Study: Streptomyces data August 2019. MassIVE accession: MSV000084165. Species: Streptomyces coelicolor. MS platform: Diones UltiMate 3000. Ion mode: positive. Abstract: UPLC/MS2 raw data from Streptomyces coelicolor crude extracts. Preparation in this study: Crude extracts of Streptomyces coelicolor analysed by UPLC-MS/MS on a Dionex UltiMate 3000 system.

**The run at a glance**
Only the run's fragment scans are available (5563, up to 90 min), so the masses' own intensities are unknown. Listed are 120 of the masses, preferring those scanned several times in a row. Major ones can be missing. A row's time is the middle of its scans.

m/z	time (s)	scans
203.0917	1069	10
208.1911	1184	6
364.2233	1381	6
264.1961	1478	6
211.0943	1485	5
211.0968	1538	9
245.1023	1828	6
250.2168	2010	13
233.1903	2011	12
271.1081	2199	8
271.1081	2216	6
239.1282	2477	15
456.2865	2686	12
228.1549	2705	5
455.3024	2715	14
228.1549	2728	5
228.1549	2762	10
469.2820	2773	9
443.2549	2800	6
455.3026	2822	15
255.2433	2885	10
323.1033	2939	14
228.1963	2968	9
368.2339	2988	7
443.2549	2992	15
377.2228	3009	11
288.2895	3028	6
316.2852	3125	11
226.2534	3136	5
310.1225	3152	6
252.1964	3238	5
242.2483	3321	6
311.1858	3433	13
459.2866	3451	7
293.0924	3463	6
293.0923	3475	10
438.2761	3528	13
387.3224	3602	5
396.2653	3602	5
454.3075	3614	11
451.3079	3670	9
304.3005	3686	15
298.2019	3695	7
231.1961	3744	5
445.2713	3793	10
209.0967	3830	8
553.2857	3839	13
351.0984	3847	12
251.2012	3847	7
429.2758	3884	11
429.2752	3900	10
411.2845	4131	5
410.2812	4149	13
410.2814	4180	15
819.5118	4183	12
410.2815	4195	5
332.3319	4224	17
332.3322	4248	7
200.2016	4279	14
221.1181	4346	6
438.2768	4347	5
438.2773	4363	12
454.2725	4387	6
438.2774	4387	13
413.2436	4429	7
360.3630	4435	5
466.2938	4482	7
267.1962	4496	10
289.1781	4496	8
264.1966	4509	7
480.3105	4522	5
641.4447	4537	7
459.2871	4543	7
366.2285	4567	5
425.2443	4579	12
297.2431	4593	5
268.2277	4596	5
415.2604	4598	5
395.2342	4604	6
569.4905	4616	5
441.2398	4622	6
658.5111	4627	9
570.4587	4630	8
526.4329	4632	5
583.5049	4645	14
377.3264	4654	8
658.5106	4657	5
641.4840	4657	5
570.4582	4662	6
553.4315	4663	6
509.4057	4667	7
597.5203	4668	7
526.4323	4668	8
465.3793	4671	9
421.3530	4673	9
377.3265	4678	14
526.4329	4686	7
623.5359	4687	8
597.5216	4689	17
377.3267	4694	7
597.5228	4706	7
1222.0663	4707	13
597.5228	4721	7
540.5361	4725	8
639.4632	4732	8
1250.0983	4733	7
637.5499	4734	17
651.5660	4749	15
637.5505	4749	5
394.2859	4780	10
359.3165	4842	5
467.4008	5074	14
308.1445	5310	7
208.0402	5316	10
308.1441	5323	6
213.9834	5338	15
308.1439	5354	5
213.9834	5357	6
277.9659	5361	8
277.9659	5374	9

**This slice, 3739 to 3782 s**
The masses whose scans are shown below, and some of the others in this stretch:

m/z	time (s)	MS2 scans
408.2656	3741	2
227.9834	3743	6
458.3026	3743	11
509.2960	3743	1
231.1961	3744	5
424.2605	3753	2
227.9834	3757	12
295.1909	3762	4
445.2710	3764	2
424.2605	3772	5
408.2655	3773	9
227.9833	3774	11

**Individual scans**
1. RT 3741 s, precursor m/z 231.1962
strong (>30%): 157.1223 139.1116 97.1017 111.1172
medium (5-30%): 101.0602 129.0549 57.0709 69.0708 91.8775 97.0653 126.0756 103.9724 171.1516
C13H27O3+; most likely C13H26O3 as [M+H]+. No structure assigned. (p = 0.98).
Assigned peaks: m/z 157.1223 C9H17O2+; m/z 111.1172 C8H15+; m/z 101.0602 C5H9O2+; m/z 97.1017 C7H13+; m/z 97.0653 C6H9O+; m/z 69.0708 C5H9+; m/z 57.0709 C4H9+

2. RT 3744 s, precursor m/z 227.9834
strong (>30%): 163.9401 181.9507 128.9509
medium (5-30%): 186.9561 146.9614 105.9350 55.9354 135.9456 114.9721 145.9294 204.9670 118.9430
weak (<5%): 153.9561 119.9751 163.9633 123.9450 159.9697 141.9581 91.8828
Likely inorganic or metal-containing ion. (p = 0.80)

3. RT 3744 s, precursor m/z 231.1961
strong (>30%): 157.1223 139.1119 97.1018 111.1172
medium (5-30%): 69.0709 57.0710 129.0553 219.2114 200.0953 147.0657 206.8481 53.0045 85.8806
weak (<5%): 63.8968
Ion formula probably C13H27O3+. This ion alone may not settle the call. (p = 0.73).
Assigned peaks: m/z 157.1223 C9H17O2+; m/z 111.1172 C8H15+; m/z 97.1018 C7H13+; m/z 69.0709 C5H9+; m/z 57.0710 C4H9+

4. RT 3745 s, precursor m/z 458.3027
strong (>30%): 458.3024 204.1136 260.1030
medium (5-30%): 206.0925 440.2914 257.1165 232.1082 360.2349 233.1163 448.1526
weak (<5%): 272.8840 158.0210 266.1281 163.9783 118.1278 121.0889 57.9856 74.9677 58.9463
Precursor loses H2O to 440.2914. Ranked ion formulas (unconfirmed): C26H40N3O4+, score 0.43.

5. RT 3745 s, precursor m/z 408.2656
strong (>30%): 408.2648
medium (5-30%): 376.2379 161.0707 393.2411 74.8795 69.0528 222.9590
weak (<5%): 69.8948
C25H34N3O2+; most likely C25H33N3O2 as [M+H]+. No structure assigned. This scan alone may not settle the call. (p = 0.76).
Assigned peaks: m/z 408.2648 C25H34N3O2+ precursor; m/z 393.2411 C24H31N3O2+•; m/z 376.2379 C24H30N3O+; m/z 161.0707 C9H9N2O+

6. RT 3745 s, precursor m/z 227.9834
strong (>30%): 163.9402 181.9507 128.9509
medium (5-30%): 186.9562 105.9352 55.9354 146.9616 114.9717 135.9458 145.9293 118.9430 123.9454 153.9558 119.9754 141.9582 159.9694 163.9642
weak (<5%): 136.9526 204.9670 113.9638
Likely inorganic or metal-containing ion. (p = 0.80)

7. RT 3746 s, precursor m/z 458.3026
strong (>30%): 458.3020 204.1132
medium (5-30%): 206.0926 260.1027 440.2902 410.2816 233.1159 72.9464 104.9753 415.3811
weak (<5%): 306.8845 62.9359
Ranked ion formulas (unconfirmed): C26H40N3O4+, score 0.56. The first would be C26H39N3O4 as [M+H]+. Assuming C26H40N3O4+: assigned ions: 440.2902 C26H38N3O3+, 410.2816 C25H36N3O2+, 260.1027 C13H14N3O3+, 206.0926 C10H12N3O2+, 204.1132 C11H14N3O+.

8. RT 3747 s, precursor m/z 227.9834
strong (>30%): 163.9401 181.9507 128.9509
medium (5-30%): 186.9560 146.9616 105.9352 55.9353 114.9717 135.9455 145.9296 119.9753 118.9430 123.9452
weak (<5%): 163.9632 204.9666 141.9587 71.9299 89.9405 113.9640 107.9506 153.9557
Likely inorganic or metal-containing ion. (p = 0.80)

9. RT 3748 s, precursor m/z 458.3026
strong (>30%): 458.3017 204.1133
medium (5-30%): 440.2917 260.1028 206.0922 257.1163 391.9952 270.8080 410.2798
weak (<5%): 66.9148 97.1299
Precursor loses H2O to 440.2917. Ranked ion formulas (unconfirmed): C26H40N3O4+, score 0.61. The first would be C26H39N3O4 as [M+H]+. Assuming C26H40N3O4+: assigned ions: 440.2917 C26H38N3O3+, 410.2798 C25H36N3O2+, 260.1028 C13H14N3O3+, 206.0922 C10H12N3O2+, 204.1133 C11H14N3O+.

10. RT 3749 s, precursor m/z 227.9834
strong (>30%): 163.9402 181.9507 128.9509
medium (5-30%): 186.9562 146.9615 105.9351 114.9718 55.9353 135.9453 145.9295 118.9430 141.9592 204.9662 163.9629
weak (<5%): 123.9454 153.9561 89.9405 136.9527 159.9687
Likely inorganic or metal-containing ion. (p = 0.80)

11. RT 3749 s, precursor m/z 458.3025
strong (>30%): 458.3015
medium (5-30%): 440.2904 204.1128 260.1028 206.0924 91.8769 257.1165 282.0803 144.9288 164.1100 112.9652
The ion is C26H40N3O4+. This scan alone may not settle the call. (p = 0.92).
Assigned peaks: m/z 458.3015 C26H40N3O4+ precursor; m/z 440.2904 C26H38N3O3+; m/z 260.1028 C13H14N3O3+; m/z 206.0924 C10H12N3O2+; m/z 204.1128 C11H14N3O+

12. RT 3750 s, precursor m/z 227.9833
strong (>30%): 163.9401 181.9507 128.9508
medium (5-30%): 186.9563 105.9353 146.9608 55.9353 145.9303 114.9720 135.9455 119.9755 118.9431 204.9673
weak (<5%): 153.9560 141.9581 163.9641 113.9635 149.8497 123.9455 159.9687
Likely inorganic or metal-containing ion. (p = 0.80)

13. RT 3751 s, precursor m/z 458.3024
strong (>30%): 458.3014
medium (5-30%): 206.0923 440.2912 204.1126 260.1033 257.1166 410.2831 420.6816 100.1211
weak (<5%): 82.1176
Ion formula probably C26H40N3O4+. This scan alone may not settle the call. (p = 0.85).
Assigned peaks: m/z 458.3014 C26H40N3O4+ precursor; m/z 440.2912 C26H38N3O3+; m/z 410.2831 C25H36N3O2+; m/z 260.1033 C13H14N3O3+; m/z 206.0923 C10H12N3O2+; m/z 204.1126 C11H14N3O+

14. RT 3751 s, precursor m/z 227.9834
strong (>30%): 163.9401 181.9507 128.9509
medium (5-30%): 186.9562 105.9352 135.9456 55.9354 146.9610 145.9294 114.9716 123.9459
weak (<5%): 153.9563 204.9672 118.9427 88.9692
Likely inorganic or metal-containing ion. (p = 0.80)

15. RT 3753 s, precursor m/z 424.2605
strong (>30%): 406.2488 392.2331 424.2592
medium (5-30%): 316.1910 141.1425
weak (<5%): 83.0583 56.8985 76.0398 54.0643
Likely COC1=CC(c2ccc[nH]2)=NC1=Cc1ccc(CCCCCCCCCCC(=O)O)[nH]1 or a close isomer (C25H33N3O3, [M+H]+). (p = 0.71).
Assigned peaks: m/z 424.2592 C25H34N3O3+ precursor; m/z 406.2488 C25H32N3O2+; m/z 392.2331 C24H30N3O2+; m/z 316.1910 C19H26NO3+; m/z 76.0398 C2H6NO2+

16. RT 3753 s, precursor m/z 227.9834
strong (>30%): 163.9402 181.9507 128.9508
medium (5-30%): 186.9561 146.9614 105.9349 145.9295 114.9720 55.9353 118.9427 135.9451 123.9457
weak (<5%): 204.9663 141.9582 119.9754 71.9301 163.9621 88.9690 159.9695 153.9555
Likely inorganic or metal-containing ion. (p = 0.80)

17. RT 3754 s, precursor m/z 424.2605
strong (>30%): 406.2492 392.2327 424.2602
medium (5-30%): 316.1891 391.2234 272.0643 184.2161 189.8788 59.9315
Likely COC1=CC(c2ccc[nH]2)=NC1=Cc1ccc(CCCCCCCCCCC(=O)O)[nH]1 or a close isomer (C25H33N3O3, [M+H]+). (p = 0.71).
Assigned peaks: m/z 424.2602 C25H34N3O3+ precursor; m/z 406.2492 C25H32N3O2+; m/z 392.2327 C24H30N3O2+

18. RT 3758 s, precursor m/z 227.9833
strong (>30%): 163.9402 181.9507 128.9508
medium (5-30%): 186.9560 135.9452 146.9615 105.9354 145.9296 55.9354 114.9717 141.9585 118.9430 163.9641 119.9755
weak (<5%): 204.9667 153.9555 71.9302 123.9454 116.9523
Likely inorganic or metal-containing ion. (p = 0.80)

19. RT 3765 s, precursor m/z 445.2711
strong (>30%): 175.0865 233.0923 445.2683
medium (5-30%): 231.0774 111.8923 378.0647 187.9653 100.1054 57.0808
Ranked ion formulas (unconfirmed): C25H37N2O5+, score 0.19.

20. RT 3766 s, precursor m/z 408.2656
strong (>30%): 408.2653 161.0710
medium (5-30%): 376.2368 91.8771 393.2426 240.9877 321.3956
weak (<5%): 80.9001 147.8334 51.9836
Ion formula probably C25H34N3O2+. This scan alone may not settle the call.

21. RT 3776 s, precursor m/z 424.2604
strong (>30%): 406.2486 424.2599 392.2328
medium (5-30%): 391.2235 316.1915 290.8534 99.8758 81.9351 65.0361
Likely COC1=CC(c2ccc[nH]2)=NC1=Cc1ccc(CCCCCCCCCCC(=O)O)[nH]1 or a close isomer (C25H33N3O3, [M+H]+). (p = 0.71).
Assigned peaks: m/z 424.2599 C25H34N3O3+ precursor; m/z 406.2486 C25H32N3O2+; m/z 392.2328 C24H30N3O2+; m/z 316.1915 C19H26NO3+

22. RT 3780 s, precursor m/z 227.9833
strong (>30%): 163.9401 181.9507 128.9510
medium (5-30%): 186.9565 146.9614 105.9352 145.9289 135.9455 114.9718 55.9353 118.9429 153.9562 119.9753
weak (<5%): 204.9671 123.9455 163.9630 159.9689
Likely inorganic or metal-containing ion. (p = 0.80)

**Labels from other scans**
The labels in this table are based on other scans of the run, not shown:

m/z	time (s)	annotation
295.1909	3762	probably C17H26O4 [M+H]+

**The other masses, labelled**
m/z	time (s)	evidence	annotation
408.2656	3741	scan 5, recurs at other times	probably C25H33N3O2 [M+H]+ (perhaps background, or a peak's tail)
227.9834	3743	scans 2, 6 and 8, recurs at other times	probably an inorganic or metal-containing ion (perhaps background, or a peak's tail)
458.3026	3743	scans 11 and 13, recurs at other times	probably C26H40N3O4+ (perhaps background, or a peak's tail)
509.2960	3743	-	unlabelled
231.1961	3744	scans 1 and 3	probably C13H26O3 [M+H]+
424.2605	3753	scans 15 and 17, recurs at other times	likely COC1=CC(c2ccc[nH]2)=NC1=Cc1ccc(CCCCCCCCCCC(=O)O)[nH]1 or an isomer, C25H33N3O3 [M+H]+ (perhaps background, or a peak's tail)
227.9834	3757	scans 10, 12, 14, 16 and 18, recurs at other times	probably an inorganic or metal-containing ion (perhaps background, or a peak's tail)
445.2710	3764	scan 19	unlabelled
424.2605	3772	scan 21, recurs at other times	likely COC1=CC(c2ccc[nH]2)=NC1=Cc1ccc(CCCCCCCCCCC(=O)O)[nH]1 or an isomer, C25H33N3O3 [M+H]+ (perhaps background, or a peak's tail)
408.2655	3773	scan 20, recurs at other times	tentatively C25H34N3O2+ (perhaps background, or a peak's tail)
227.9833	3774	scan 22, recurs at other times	probably an inorganic or metal-containing ion (perhaps background, or a peak's tail)